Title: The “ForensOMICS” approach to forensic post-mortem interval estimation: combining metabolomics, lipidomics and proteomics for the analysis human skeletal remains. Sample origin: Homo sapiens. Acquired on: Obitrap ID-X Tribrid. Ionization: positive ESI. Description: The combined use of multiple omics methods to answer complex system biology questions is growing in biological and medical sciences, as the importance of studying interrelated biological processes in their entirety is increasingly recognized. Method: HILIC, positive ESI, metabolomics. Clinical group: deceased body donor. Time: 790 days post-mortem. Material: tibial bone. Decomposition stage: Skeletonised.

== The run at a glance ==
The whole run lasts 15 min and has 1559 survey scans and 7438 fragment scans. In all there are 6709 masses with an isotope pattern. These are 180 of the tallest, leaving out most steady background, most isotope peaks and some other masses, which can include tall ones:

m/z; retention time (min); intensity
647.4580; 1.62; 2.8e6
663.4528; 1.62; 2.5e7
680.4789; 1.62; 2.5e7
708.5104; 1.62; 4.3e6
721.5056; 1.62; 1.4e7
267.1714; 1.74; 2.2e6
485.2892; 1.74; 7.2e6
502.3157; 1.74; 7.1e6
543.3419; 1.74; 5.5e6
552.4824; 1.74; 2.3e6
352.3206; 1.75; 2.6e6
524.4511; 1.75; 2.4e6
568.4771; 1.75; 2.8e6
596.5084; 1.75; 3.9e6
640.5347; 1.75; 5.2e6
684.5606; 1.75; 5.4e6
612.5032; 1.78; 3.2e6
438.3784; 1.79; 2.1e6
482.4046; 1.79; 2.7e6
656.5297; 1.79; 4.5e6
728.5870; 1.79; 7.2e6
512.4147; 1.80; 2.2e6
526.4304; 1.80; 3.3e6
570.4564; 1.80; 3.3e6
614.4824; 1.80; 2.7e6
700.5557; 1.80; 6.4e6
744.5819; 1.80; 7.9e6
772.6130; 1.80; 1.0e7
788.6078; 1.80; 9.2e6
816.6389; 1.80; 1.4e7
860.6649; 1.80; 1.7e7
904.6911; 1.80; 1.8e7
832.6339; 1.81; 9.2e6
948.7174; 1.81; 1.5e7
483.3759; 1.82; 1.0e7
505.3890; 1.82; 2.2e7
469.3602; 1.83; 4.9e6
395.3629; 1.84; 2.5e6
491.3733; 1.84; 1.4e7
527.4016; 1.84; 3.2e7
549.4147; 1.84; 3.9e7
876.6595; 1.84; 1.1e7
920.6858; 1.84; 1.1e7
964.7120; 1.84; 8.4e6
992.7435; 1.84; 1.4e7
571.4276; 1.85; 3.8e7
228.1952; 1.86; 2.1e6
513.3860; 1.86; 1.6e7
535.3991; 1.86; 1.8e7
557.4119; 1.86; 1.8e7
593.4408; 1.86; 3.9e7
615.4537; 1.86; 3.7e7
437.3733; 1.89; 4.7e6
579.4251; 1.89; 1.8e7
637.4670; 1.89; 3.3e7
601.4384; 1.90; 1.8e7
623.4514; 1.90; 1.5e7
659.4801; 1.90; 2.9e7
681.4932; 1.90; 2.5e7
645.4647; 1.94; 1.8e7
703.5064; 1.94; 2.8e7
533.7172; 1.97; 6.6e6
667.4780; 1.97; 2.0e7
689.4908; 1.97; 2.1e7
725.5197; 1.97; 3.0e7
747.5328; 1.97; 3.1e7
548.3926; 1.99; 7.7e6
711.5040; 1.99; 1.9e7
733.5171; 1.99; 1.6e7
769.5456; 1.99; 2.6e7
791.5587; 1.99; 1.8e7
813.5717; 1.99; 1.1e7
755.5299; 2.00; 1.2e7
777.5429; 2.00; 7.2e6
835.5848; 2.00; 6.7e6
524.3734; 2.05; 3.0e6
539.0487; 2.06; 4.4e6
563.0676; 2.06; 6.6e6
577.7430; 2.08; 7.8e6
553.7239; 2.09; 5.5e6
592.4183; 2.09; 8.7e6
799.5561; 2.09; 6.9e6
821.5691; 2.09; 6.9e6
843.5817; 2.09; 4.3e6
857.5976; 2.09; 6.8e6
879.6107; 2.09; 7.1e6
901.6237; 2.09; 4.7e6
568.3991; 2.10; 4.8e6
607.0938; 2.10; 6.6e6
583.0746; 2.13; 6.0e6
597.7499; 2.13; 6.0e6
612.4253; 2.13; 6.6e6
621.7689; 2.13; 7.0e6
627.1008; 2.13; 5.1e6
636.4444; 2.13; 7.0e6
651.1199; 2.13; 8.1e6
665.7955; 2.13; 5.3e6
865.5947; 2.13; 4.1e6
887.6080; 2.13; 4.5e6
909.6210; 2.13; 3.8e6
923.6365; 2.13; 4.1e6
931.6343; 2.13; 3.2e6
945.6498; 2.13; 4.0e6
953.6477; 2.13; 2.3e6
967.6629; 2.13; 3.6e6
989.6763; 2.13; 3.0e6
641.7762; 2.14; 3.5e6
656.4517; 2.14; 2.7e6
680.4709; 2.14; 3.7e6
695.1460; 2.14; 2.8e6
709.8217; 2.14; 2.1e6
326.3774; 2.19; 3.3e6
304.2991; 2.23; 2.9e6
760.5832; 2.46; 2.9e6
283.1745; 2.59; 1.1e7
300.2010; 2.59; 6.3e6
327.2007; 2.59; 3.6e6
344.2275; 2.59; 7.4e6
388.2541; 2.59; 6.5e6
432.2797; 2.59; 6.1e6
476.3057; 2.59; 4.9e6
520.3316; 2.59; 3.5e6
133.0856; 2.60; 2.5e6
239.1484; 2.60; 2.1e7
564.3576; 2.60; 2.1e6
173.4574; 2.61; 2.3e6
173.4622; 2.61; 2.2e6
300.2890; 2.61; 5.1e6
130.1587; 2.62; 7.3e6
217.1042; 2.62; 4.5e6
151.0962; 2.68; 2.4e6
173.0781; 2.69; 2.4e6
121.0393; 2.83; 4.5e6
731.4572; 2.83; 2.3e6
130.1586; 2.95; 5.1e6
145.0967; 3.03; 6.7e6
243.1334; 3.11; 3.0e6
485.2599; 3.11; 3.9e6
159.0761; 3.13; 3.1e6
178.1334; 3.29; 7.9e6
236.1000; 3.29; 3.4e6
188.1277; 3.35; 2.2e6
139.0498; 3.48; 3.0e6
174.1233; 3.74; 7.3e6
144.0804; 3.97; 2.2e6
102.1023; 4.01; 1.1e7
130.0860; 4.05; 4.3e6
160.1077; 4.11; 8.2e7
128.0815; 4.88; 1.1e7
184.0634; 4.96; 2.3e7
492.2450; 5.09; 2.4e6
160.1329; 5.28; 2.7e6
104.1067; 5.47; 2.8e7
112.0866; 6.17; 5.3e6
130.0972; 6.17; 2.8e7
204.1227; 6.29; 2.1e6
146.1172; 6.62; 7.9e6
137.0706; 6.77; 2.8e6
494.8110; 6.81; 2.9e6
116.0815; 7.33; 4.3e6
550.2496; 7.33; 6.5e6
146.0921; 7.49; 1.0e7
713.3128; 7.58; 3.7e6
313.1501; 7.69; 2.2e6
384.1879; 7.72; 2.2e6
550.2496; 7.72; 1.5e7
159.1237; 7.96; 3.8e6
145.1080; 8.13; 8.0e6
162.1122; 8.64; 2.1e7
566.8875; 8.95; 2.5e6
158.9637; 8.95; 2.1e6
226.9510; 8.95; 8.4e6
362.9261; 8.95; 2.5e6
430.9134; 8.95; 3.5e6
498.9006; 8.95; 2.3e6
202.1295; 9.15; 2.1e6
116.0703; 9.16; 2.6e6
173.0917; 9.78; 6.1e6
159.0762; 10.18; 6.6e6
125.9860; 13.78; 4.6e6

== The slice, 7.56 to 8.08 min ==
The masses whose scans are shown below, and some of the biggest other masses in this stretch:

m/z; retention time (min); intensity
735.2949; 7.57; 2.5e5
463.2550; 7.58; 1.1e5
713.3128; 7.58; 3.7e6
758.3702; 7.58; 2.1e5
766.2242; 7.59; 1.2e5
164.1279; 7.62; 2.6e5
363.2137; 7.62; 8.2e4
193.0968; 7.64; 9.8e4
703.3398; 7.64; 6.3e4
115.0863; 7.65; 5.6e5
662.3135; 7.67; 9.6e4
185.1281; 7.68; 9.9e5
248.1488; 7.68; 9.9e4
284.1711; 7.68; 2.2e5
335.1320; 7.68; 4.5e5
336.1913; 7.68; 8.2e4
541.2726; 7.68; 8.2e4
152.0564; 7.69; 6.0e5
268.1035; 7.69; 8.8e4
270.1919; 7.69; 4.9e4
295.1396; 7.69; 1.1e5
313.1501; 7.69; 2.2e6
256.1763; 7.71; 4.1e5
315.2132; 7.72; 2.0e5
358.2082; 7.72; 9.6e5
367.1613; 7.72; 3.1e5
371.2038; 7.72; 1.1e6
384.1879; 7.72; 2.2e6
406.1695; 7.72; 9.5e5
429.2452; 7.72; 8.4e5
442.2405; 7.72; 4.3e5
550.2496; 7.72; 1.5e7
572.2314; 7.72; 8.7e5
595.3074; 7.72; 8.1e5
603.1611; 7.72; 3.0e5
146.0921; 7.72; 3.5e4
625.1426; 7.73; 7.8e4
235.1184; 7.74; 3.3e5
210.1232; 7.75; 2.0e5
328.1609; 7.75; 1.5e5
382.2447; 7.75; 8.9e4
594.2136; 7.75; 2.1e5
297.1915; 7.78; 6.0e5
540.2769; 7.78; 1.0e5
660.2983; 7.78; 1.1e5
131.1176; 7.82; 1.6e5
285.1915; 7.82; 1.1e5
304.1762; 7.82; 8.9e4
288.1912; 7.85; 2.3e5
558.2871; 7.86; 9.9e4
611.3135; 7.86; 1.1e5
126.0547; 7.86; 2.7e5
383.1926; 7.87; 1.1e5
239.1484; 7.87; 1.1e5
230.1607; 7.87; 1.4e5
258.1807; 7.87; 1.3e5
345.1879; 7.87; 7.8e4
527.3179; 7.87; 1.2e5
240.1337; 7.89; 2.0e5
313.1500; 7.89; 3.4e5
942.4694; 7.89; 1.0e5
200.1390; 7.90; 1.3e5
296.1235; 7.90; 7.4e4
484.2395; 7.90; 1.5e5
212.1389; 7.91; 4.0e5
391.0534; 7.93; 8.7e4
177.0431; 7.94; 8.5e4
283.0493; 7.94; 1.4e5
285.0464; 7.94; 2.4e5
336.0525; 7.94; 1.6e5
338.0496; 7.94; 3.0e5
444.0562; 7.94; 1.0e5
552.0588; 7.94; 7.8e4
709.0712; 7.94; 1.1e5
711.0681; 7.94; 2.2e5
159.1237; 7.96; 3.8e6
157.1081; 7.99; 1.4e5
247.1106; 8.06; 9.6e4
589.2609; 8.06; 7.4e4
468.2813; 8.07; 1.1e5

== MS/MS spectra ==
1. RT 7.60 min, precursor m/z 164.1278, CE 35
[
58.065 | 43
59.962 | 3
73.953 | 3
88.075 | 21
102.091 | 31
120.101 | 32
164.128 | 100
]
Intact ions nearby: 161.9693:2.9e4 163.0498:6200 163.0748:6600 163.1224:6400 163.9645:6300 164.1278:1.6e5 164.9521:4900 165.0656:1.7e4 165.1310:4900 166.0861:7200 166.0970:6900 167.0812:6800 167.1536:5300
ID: The ion is C7H18NO3+. Confidence 1.00. Class: Organonitrogen compounds.
Peak assignments:
  58.065 C3H8N+
  88.075 C4H10NO+ loss of C3H8O2
  102.091 C5H12NO+ loss of C2H6O2
  120.101 C5H14NO2+ loss of C2H4O
  164.128 precursor

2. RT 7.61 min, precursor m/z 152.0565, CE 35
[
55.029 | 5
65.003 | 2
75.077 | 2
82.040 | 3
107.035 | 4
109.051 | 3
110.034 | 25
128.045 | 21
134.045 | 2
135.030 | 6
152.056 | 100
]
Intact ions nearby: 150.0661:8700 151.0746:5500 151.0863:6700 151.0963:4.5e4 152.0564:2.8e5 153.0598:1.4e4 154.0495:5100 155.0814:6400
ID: The ion is C5H6N5O+. Confidence 1.00. Class: Imidazopyrimidines.
Peak assignments:
  55.029 C2H3N2+ loss of C3H3N3O
  82.040 C3H4N3+ loss of C2H2N2O
  107.035 C4H3N4+ loss of CH3NO
  109.051 C4H5N4+ loss of HNCO
  110.034 C4H4N3O+ loss of CH2N2
  134.045 C5H4N5+ loss of H2O
  135.030 C5H3N4O+ loss of NH3
  152.056 precursor

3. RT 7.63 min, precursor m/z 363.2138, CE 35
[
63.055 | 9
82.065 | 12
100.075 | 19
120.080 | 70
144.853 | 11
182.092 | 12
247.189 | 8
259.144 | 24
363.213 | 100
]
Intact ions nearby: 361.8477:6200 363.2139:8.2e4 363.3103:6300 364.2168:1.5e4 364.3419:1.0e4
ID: Ion C17H27N6O3+, likely [M+H]+ of C17H26N6O3; structure open. Confidence 0.92.
Candidates for C17H26N6O3 [M+H]+, with the chance of each:
  NC(=O)C(Cc1ccccc1)NC(=O)CNC(=O)CCCCN=C(N)N (in silico): 20%
  other: 80%
Peak assignments:
  82.065 C5H8N+
  100.075 C5H10NO+
  120.080 C8H10N+
  182.092 C8H12N3O2+
  259.144 C15H19N2O2+
  363.213 precursor

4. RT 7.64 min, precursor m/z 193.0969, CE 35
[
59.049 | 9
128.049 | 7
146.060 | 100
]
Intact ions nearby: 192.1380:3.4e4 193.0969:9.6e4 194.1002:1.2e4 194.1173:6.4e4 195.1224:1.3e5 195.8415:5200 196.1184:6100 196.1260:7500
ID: Ion C10H13N2O2+, likely [M+H]+ of C10H12N2O2; structure open. Confidence 0.88.
Peak assignments:
  59.049 C3H7O+
  128.049 C9H6N+
  146.060 C9H8NO+ loss of CH5NO

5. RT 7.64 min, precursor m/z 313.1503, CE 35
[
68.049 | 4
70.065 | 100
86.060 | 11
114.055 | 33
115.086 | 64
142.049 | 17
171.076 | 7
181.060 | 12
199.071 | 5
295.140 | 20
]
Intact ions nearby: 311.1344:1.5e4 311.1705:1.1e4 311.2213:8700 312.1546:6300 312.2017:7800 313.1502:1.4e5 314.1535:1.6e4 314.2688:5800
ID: Ion C13H21N4O5+, likely [M+H]+ of C13H20N4O5; structure open. Confidence 1.00. Class: Carboxylic acids and derivatives.
Candidates for C13H20N4O5 [M+H]+, with the chance of each:
  NC(=O)C1CCCN1C(=O)CNC(=O)C1CC(O)CN1C=O (in silico): 20%
  other: 80%
Peak assignments:
  68.049 C4H6N+
  70.065 C4H8N+
  86.060 C4H8NO+
  114.055 C5H8NO2+
  115.086 C5H11N2O+
  142.049 C6H8NO3+
  171.076 C7H11N2O3+
  181.060 C8H9N2O3+
  199.071 C8H11N2O4+
  295.140 C13H19N4O4+ loss of H2O

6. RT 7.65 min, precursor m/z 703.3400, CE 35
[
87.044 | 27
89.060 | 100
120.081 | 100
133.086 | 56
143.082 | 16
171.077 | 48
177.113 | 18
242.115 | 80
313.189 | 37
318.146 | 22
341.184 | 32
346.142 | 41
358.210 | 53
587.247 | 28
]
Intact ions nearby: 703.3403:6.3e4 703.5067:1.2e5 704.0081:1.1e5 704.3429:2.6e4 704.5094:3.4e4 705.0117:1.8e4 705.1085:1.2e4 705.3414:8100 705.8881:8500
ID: No annotation. The spectrum may be mixed.

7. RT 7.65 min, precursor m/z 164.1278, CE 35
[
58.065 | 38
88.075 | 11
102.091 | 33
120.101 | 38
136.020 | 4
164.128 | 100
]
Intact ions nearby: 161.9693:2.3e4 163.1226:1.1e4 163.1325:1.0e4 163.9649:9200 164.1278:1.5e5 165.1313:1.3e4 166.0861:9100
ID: The ion is C7H18NO3+. Confidence 1.00. Class: Organonitrogen compounds.
Peak assignments:
  58.065 C3H8N+
  88.075 C4H10NO+ loss of C3H8O2
  102.091 C5H12NO+ loss of C2H6O2
  120.101 C5H14NO2+ loss of C2H4O
  164.128 precursor

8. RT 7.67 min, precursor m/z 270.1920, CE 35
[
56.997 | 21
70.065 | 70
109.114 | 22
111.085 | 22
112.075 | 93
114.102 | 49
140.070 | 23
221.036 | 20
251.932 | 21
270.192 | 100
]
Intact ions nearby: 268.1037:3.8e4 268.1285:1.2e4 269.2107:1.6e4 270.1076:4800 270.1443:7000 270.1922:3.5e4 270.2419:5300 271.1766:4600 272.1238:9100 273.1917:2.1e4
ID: Ion C12H24N5O2+, likely [M+H]+ of C12H23N5O2; structure open. Confidence 0.95. Class: Carboxylic acids and derivatives.
Candidates for C12H23N5O2 [M+H]+, with the chance of each:
  CC(=O)N1CCCC1C(=O)NCCCCNC(=N)N (in silico): 14%
  other: 86%
Peak assignments:
  56.997 C2HO2+
  70.065 C4H8N+
  112.075 C6H10NO+
  114.102 C5H12N3+
  140.070 C7H10NO2+
  270.192 precursor

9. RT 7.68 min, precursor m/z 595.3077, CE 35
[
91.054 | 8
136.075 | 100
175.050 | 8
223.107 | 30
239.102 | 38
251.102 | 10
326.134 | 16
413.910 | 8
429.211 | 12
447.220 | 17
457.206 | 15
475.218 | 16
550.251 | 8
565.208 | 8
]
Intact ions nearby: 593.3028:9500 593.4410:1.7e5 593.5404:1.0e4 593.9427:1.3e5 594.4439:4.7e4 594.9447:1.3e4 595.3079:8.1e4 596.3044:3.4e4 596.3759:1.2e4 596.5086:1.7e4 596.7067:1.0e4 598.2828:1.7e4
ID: Ion C27H43N6O9+, likely [M+NH4]+ of C27H39N5O9; structure open. Confidence 0.95.
Peak assignments:
  91.054 C7H7+
  136.075 C8H10NO+
  175.050 C9H7N2O2+
  223.107 C11H15N2O3+
  239.102 C11H15N2O4+
  251.102 C12H15N2O4+
  326.134 C14H20N3O6+
  447.220 C19H33N3O9+•
  475.218 C23H31N4O7+

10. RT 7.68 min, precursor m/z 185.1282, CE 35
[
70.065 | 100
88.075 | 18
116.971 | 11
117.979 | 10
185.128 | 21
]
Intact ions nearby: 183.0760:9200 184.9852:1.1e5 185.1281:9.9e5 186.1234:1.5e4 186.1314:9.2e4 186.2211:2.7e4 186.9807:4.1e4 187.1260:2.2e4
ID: Ion C9H17N2O2+, likely [M+H]+ of C9H16N2O2; structure open. Confidence 0.95.
Candidates for C9H16N2O2 [M+H]+, with the chance of each:
  morpholin-4-yl(pyrrolidin-2-yl)methanone, O=C(C1CCCN1)N1CCOCC1: 28%
  other: 72%
Peak assignments:
  70.065 C4H8N+
  88.075 C4H10NO+ loss of C5H7NO
  185.128 precursor

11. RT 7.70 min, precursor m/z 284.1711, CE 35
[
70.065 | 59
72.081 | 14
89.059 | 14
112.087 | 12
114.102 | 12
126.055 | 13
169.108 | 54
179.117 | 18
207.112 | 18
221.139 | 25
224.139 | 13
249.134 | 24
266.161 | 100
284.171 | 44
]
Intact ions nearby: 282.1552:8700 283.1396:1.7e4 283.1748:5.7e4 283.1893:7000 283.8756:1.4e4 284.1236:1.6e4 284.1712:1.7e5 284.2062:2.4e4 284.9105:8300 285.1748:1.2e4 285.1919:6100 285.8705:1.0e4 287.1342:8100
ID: Ion C12H22N5O3+, likely [M+H]+ of C12H21N5O3; structure open. Confidence 0.76. Class: Carboxylic acids and derivatives.
Candidates for C12H21N5O3 [M+H]+, with the chance of each:
  NC(N)=NCCCC(C=O)NC(=O)C1CCCN1C=O: 19%
  other: 81%
Peak assignments:
  70.065 C4H8N+
  72.081 C4H10N+
  112.087 C5H10N3+
  114.102 C5H12N3+
  126.055 C6H8NO2+
  169.108 C7H13N4O+
  179.117 C10H15N2O+
  207.112 C11H15N2O2+ loss of CH7N3O
  224.139 C11H18N3O2+ loss of CH4N2O
  249.134 C12H17N4O2+ loss of H2O + NH3
  266.161 C12H20N5O2+ loss of H2O
  284.171 precursor

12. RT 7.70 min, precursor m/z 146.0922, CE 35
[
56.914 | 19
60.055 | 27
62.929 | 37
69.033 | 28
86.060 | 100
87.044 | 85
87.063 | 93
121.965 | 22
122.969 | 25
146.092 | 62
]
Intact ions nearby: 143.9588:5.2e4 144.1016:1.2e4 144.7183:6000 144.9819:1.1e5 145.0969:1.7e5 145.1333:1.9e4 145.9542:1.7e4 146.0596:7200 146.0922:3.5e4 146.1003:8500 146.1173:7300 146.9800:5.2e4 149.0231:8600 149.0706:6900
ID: Ion C5H12N3O2+, likely [M+H]+ of C5H11N3O2; structure open. Confidence 0.96.
Candidates for C5H11N3O2 [M+H]+, with the chance of each:
  4-guanidinobutanoic acid, NC(N)=NCCCC(=O)O: 39%
  4-(hydrazinylmethylideneamino)butanoic acid, NN=CNCCCC(=O)O: 9%
  other: 52%
Peak assignments:
  69.033 C4H5O+ loss of CH7N3O
  86.060 C4H8NO+ loss of CH4N2O
  87.044 C4H7O2+ loss of CH5N3
  146.092 precursor

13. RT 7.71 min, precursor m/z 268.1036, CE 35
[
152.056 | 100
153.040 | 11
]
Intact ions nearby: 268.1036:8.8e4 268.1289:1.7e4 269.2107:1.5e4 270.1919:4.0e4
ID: Neutral formula C10H13N5O4 ([M+H]+); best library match 2'-Deoxyguanosine, SMILES Nc1nc2c(ncn2C2CC(O)C(CO)O2)c(=O)[nH]1.
Peak assignments:
  152.056 C5H6N5O+ protonated guanine
  153.040 C5H5N4O2+

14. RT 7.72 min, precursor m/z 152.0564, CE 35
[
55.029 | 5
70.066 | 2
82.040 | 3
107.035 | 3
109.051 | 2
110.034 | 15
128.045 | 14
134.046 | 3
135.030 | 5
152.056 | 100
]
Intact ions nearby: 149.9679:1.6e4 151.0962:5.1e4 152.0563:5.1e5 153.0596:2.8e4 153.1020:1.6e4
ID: The ion is C5H6N5O+. Confidence 1.00.
Peak assignments:
  55.029 C2H3N2+ loss of C3H3N3O
  82.040 C3H4N3+ loss of C2H2N2O
  107.035 C4H3N4+ loss of CH3NO
  109.051 C4H5N4+ loss of HNCO
  110.034 C4H4N3O+ loss of CH2N2
  134.046 C5H4N5+ loss of H2O
  135.030 C5H3N4O+ loss of NH3
  152.056 precursor

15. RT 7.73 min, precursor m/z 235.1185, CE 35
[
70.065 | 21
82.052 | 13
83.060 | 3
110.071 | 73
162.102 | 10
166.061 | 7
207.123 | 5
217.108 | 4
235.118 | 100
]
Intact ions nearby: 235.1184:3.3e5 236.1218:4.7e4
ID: Level 2: Cyclo(his-pro) | C11H14N4O2 | [M+H]+ | O=C1NC(Cc2cnc[nH]2)C(=O)N2CCCC12.
Peak assignments:
  70.065 C4H8N+
  83.060 C4H7N2+
  110.071 C5H8N3+
  162.102 C9H12N3+ loss of C2H3NO2
  166.061 C7H8N3O2+ loss of C4H7N
  207.123 C10H15N4O+ loss of CO
  217.108 C11H13N4O+ loss of H2O
  235.118 precursor

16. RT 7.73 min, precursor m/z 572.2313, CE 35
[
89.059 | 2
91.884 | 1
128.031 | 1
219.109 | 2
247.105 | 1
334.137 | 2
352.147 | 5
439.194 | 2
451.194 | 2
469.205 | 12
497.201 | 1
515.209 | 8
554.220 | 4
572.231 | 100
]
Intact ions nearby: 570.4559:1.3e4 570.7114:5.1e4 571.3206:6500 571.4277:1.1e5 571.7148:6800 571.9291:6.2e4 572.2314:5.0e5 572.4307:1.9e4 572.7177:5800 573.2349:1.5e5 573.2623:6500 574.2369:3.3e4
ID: Ion C25H35N5NaO9+, likely [M+Na]+ of C25H35N5O9; structure open. Confidence 0.96. Class: Polypeptides.
Peak assignments:
  89.059 C4H9O2+
  128.031 C3H7NNaO3+
  219.109 C10H16N2NaO2+
  247.105 C11H16N2NaO3+
  334.137 C14H21N3NaO5+
  352.147 C14H23N3NaO6+
  469.205 C22H30N4NaO6+
  497.201 C25H29N4O7+
  515.209 C23H32N4NaO8+ loss of C2H3NO
  554.220 C25H33N5NaO8+ loss of H2O
  572.231 precursor

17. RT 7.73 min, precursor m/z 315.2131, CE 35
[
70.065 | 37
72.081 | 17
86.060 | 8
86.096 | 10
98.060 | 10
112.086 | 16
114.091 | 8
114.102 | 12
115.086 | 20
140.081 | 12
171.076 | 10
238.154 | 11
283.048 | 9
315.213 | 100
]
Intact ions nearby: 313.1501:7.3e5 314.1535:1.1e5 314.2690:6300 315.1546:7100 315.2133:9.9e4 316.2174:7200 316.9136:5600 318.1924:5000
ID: C13H27N6O3+ fits the precursor's mass; [M+H]+ of C13H26N6O3. Structure not assigned.
Peak assignments:
  70.065 C4H8N+
  72.081 C4H10N+
  86.060 C4H8NO+
  86.096 C5H12N+
  98.060 C5H8NO+
  112.086 C5H10N3+
  114.091 C6H12NO+
  114.102 C5H12N3+
  115.086 C5H11N2O+
  140.081 C6H10N3O+
  171.076 C7H11N2O3+
  238.154 C12H20N3O2+ loss of CH7N3O
  315.213 precursor

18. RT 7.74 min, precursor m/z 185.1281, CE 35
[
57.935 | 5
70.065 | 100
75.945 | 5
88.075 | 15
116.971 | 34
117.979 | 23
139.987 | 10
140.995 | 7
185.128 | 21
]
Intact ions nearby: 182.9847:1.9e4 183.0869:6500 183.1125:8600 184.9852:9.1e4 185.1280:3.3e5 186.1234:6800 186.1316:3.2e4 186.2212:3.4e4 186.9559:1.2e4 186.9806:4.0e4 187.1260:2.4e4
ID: Ion C9H17N2O2+, likely [M+H]+ of C9H16N2O2; structure open. Confidence 0.95. Class: Carboxylic acids and derivatives.
Candidates for C9H16N2O2 [M+H]+, with the chance of each:
  morpholin-4-yl(pyrrolidin-2-yl)methanone, O=C(C1CCCN1)N1CCOCC1: 28%
  other: 72%
Peak assignments:
  70.065 C4H8N+
  88.075 C4H10NO+ loss of C5H7NO
  185.128 precursor

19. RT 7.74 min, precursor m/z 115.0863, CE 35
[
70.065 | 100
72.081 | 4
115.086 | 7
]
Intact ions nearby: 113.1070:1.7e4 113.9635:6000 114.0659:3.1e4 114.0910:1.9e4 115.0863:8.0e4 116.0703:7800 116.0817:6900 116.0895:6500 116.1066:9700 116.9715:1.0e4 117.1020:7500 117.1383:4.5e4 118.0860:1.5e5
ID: The ion is C5H11N2O+. May be an in-source fragment. Confidence 1.00.
Peak assignments:
  70.065 C4H8N+ loss of CH3NO
  72.081 C4H10N+ loss of HNCO
  115.086 precursor

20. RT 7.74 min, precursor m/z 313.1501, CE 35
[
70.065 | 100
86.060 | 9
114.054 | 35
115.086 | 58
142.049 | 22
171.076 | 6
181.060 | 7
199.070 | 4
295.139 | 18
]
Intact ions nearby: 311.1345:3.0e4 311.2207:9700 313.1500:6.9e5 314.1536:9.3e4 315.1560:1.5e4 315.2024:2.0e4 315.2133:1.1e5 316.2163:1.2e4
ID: The ion is C13H21N4O5+. Confidence 1.00.
Peak assignments:
  70.065 C4H8N+
  86.060 C4H8NO+
  114.054 C5H8NO2+
  115.086 C5H11N2O+
  142.049 C6H8NO3+
  171.076 C7H11N2O3+
  181.060 C8H9N2O3+
  199.070 C8H11N2O4+
  295.139 C13H19N4O4+ loss of H2O

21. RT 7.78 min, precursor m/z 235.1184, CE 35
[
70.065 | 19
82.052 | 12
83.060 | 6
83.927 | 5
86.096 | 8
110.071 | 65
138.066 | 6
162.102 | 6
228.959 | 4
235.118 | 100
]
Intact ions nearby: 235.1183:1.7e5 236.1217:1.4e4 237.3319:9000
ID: [M+H]+ of Cyclo(his-pro) (C11H14N4O2); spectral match. O=C1NC(Cc2cnc[nH]2)C(=O)N2CCCC12. (Organic acids and derivatives / Carboxylic acids and derivatives).
Peak assignments:
  70.065 C4H8N+
  83.060 C4H7N2+
  110.071 C5H8N3+
  138.066 C6H8N3O+ loss of C5H7NO
  162.102 C9H12N3+ loss of C2H3NO2
  235.118 precursor

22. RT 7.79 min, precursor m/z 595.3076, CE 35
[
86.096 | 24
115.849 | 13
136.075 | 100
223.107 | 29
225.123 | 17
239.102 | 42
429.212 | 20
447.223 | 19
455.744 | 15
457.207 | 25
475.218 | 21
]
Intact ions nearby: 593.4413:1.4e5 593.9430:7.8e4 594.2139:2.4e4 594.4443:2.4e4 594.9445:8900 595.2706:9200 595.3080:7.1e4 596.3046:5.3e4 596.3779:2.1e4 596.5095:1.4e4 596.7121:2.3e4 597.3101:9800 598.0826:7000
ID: Ion C27H43N6O9+, likely [M+NH4]+ of C27H39N5O9; structure open. Confidence 0.94. Class: Polypeptides.
Peak assignments:
  86.096 C5H12N+
  136.075 C8H10NO+
  223.107 C11H15N2O3+
  225.123 C11H17N2O3+
  447.223 C22H31N4O6+
  475.218 C23H31N4O7+

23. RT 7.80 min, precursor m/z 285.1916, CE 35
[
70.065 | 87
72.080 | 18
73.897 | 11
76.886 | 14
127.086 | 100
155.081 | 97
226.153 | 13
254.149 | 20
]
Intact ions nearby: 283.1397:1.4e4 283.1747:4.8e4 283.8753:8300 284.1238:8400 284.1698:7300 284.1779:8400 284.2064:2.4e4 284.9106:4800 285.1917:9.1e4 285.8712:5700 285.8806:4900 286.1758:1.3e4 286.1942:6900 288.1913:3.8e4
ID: Ion C13H25N4O3+, likely [M+H]+ of C13H24N4O3; structure open. Confidence 0.97. Class: Polypeptides.
Candidates for C13H24N4O3 [M+H]+, with the chance of each:
  CC(C)CC(NC(=O)C1CCCN1C(=O)CN)C(N)=O (in silico): 6%
  CCC(C)C(NC(=O)C1CCCN1C(=O)CN)C(N)=O (in silico): 4%
  other: 90%
Peak assignments:
  70.065 C4H8N+
  72.080 C4H10N+
  127.086 C6H11N2O+
  155.081 C7H11N2O2+
  226.153 C11H20N3O2+ loss of C2H5NO
  254.149 C12H20N3O3+ loss of CH5N

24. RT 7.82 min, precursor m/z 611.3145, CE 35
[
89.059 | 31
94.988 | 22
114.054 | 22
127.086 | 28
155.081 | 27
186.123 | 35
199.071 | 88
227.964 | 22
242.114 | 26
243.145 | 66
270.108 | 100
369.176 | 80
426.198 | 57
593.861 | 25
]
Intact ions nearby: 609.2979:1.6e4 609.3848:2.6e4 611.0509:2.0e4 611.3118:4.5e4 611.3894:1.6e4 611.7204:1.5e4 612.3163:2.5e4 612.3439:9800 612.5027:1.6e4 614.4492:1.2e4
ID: Unknown. The spectrum may be mixed.

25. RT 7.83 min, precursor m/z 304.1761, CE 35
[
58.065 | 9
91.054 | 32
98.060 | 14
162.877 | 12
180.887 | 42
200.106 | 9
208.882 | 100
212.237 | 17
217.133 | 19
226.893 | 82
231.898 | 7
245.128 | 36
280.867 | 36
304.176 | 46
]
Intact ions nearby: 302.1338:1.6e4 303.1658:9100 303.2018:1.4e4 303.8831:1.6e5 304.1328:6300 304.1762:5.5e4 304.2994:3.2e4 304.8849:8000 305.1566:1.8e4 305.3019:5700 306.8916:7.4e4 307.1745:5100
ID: Unknown. The spectrum may be mixed.

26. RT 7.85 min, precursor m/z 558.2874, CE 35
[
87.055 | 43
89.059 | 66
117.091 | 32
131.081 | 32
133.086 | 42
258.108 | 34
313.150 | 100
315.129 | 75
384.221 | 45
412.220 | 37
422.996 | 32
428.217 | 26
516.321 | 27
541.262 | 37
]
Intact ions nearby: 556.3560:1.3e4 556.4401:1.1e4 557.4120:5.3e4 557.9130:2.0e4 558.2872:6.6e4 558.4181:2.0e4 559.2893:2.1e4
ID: No annotation.

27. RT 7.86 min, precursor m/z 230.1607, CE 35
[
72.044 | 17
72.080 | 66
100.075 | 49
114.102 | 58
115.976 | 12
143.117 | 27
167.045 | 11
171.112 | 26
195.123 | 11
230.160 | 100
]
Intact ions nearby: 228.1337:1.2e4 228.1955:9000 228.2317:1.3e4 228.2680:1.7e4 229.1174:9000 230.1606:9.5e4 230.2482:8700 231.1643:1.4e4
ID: Ion C9H20N5O2+, likely [M+H]+ of C9H19N5O2; structure open. Confidence 0.72.
Candidates for C9H19N5O2 [M+H]+, with the chance of each:
  CC(=O)NCC(=O)NCCCCNC(=N)N (in silico): 9%
  CC(NC=O)C(=O)NCCCCNC(=N)N (in silico): 4%
  CCNC(=O)C(=O)NCCCCNC(=N)N (in silico): 3%
  other: 84%
Peak assignments:
  72.044 C3H6NO+
  72.080 C4H10N+
  100.075 C5H10NO+
  114.102 C5H12N3+
  143.117 C7H15N2O+ loss of C2H5N3O
  171.112 C8H15N2O2+ loss of CH5N3
  195.123 C9H15N4O+ loss of H2O + NH3
  230.160 precursor

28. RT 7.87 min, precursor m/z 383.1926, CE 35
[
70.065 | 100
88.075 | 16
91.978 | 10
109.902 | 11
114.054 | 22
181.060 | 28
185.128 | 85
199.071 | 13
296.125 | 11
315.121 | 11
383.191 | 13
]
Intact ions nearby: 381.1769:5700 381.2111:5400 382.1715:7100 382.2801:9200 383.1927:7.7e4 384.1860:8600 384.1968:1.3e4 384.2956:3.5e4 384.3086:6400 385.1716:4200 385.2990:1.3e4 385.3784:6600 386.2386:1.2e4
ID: No confident match or formula.

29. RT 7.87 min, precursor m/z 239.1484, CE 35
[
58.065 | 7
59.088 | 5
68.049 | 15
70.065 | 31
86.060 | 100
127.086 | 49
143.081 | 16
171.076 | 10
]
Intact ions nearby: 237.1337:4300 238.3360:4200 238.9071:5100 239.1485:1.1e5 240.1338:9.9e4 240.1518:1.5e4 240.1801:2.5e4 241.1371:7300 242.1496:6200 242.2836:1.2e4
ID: No annotation.

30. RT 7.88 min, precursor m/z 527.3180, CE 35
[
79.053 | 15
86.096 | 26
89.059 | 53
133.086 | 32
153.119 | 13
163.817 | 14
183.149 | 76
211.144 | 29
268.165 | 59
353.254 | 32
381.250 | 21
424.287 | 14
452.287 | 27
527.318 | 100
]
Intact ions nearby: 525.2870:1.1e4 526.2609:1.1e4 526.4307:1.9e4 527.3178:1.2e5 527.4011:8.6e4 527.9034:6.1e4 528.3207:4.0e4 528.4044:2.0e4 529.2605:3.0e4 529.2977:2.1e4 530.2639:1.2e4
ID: Best ion formula, uncertain: C24H49NO9P+. What was isolated is the M+1 isotope of that ion. The spectrum may be mixed.

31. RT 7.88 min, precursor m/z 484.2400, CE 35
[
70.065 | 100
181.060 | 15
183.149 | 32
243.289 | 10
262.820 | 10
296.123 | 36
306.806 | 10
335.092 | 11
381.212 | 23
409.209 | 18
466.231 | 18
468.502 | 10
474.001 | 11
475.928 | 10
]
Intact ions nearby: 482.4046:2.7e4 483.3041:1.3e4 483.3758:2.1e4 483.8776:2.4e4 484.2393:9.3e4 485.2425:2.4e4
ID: Ion C21H34N5O8+, likely [M+H]+ of C21H33N5O8; structure open. This scan alone may not settle the call. Confidence 0.78.
Peak assignments:
  70.065 C4H8N+
  181.060 C8H9N2O3+
  183.149 C10H19N2O+
  296.123 C13H18N3O5+
  381.212 C18H29N4O5+

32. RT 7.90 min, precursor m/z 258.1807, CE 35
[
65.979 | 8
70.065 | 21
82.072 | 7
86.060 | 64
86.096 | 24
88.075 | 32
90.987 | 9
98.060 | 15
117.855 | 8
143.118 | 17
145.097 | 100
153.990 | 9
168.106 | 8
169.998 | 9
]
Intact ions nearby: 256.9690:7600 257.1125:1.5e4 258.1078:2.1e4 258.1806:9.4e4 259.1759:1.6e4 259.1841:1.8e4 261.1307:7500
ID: Ion C12H24N3O3+, likely [M+H]+ of C12H23N3O3; structure open. Confidence 0.90. Class: Carboxylic acids and derivatives.
Candidates for C12H23N3O3 [M+H]+, with the chance of each:
  CC(C)CC(N)C(=O)NCC(=O)N1CCOCC1 (in silico): 14%
  2-amino-3-methyl-N-(2-morpholin-4-yl-2-oxoethyl)pentanamide, CCC(C)C(N)C(=O)NCC(=O)N1CCOCC1: 4%
  other: 82%
Peak assignments:
  70.065 C4H8N+
  86.060 C4H8NO+
  86.096 C5H12N+
  88.075 C4H10NO+
  98.060 C5H8NO+
  143.118 C7H15N2O+
  145.097 C6H13N2O2+

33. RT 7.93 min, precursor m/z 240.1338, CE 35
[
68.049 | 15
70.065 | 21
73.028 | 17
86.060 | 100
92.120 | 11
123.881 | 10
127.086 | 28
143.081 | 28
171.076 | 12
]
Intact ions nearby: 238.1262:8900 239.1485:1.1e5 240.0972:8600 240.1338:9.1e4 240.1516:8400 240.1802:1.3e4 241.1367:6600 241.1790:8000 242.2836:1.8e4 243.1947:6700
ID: Ion C11H18N3O3+, likely [M+H]+ of C11H17N3O3; structure open. Confidence 0.92. Class: Carboxylic acids and derivatives.
Peak assignments:
  68.049 C4H6N+
  70.065 C4H8N+
  73.028 C3H5O2+
  86.060 C4H8NO+
  127.086 C6H11N2O+
  143.081 C6H11N2O2+ loss of C5H7NO
  171.076 C7H11N2O3+ loss of C4H7N

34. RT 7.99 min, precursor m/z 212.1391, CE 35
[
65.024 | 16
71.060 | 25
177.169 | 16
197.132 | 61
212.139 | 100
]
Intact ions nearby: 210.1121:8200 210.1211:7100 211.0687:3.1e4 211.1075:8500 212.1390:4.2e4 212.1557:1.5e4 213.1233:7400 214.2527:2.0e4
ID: The ion is C10H18N3O2+. This scan alone may not settle the call.

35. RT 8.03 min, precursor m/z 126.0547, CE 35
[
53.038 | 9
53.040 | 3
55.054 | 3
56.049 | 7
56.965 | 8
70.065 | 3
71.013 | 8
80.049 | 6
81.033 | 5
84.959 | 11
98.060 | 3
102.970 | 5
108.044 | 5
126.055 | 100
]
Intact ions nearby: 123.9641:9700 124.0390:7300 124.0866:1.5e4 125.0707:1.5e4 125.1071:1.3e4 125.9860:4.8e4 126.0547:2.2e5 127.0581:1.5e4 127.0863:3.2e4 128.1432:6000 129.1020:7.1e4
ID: Ion C6H8NO2+, likely [M+H]+ of C6H7NO2; structure open. Confidence 0.80.
Candidates for C6H7NO2 [M+H]+, with the chance of each:
  7-methyl-4H-1,4-oxazepin-5-one, CC1=CC(=O)NC=CO1: 9%
  2-methyl-4H-1,4-oxazepin-5-one, CC1=CNC(=O)C=CO1: 6%
  Cc1occc(=O)c1N (in silico): 4%
  2-methyl-1,4-oxazepin-6-ol, CC1=CN=CC(O)=CO1: 3%
  Cc1c(N)occc1=O (in silico): 3%
  other: 75%
Peak assignments:
  53.038 C4H5+ loss of C2H3NO2
  55.054 C4H7+ loss of C2HNO2
  56.049 C3H6N+ loss of C3H2O2
  70.065 C4H8N+ loss of C2O2
  71.013 C3H3O2+ loss of C3H5N
  80.049 C5H6N+ loss of CH2O2
  81.033 C5H5O+ loss of CH3NO
  98.060 C5H8NO+ loss of CO
  108.044 C6H6NO+ loss of H2O
  126.055 precursor

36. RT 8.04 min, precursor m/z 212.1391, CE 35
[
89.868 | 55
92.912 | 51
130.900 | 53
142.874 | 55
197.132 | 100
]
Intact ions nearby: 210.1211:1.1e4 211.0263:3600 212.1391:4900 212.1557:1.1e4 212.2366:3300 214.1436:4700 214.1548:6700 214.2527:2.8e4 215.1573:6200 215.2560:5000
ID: Best ion formula, uncertain: C10H18N3O2+. Some main peaks are unassigned, so the spectrum may be mixed. The spectrum may be mixed.

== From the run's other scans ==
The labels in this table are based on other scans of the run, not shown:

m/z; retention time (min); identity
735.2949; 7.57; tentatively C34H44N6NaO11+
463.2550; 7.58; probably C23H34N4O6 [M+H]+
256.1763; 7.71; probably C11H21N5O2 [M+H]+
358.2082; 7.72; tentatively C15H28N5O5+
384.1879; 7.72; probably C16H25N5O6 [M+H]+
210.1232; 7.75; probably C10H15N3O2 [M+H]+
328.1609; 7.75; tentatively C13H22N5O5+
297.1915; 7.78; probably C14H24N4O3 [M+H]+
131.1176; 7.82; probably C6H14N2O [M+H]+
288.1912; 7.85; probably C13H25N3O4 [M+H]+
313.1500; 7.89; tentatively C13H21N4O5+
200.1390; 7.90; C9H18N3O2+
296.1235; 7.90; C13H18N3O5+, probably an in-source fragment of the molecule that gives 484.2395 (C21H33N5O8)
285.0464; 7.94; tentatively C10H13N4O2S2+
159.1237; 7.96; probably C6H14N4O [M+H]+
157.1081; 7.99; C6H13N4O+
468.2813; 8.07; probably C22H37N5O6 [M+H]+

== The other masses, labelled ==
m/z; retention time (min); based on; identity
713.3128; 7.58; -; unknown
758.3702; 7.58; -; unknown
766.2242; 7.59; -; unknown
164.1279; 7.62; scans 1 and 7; C7H18NO3+
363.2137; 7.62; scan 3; probably C17H26N6O3 [M+H]+
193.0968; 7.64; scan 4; probably C10H12N2O2 [M+H]+
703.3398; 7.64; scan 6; unknown
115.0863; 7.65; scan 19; C5H11N2O+
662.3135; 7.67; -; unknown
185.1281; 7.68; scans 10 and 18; probably C9H16N2O2 [M+H]+
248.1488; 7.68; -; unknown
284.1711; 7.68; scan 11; probably C12H21N5O3 [M+H]+
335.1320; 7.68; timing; probably [M+Na]+ of the molecule that gives 313.1501 (C13H20N4O5)
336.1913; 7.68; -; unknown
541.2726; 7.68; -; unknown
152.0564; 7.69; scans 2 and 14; C5H6N5O+
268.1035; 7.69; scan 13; putatively 2'-Deoxyguanosine, C10H13N5O4 [M+H]+
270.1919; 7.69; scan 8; probably C12H23N5O2 [M+H]+
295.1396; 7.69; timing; probably [M+H-H2O]+ of the molecule that gives 313.1501 (C13H20N4O5)
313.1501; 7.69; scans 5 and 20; probably C13H20N4O5 [M+H]+
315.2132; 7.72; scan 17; probably C13H26N6O3 [M+H]+
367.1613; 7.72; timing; probably [M+H-NH3]+ of the molecule that gives 384.1879 (C16H25N5O6)
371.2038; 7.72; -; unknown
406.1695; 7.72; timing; probably [M+Na]+ of the molecule that gives 384.1879 (C16H25N5O6)
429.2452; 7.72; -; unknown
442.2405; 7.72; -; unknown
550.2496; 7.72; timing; probably [M+H]+ of the molecule that gives 572.2314 (C25H35N5O9)
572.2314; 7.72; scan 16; probably C25H35N5O9 [M+Na]+
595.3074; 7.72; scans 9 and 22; probably C27H39N5O9 [M+NH4]+
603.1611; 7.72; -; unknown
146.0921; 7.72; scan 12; probably C5H11N3O2 [M+H]+
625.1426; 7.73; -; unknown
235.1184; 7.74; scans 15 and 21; putatively Cyclo(his-pro), C11H14N4O2 [M+H]+
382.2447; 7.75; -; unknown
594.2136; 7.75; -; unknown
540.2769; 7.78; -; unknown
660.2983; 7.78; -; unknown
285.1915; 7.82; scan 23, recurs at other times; probably C13H24N4O3 [M+H]+ (perhaps background, or a peak's tail)
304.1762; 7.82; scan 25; unknown
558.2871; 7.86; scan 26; unknown
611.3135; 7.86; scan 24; unknown
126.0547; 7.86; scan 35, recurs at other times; probably C6H7NO2 [M+H]+ (perhaps background, or a peak's tail)
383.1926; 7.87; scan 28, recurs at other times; unknown (perhaps background, or a peak's tail)
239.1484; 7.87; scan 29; unknown
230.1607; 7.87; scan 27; probably C9H19N5O2 [M+H]+
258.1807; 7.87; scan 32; probably C12H23N3O3 [M+H]+
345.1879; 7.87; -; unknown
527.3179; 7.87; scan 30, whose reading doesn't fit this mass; unknown
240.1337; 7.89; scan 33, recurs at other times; probably C11H17N3O3 [M+H]+ (perhaps background, or a peak's tail)
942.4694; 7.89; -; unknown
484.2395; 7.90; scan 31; probably C21H33N5O8 [M+H]+
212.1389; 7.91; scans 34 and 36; probably C10H18N3O2+
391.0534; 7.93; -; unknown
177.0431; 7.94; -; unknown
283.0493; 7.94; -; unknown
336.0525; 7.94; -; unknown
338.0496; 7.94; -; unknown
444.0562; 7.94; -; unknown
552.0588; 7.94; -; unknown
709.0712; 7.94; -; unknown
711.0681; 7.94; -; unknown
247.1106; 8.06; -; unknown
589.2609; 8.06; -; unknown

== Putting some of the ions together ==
- At 7.69 min, 3 masses probably come from one molecule, C13H20N4O5: 313.1501 [M+H]+, 335.1320 [M+Na]+ and 295.1396 [M+H-H2O]+.
- At 7.72 min, 2 masses probably come from one molecule, C25H35N5O9: 572.2314 [M+Na]+ and 550.2496 [M+H]+.
- At 7.72 min, 3 masses probably come from one molecule, C16H25N5O6: 384.1879 [M+H]+, 406.1695 [M+Na]+ and 367.1613 [M+H-NH3]+.
- At 7.90 min, 2 masses probably come from one molecule, C21H33N5O8: 484.2395 [M+H]+ and 296.1235 fragment.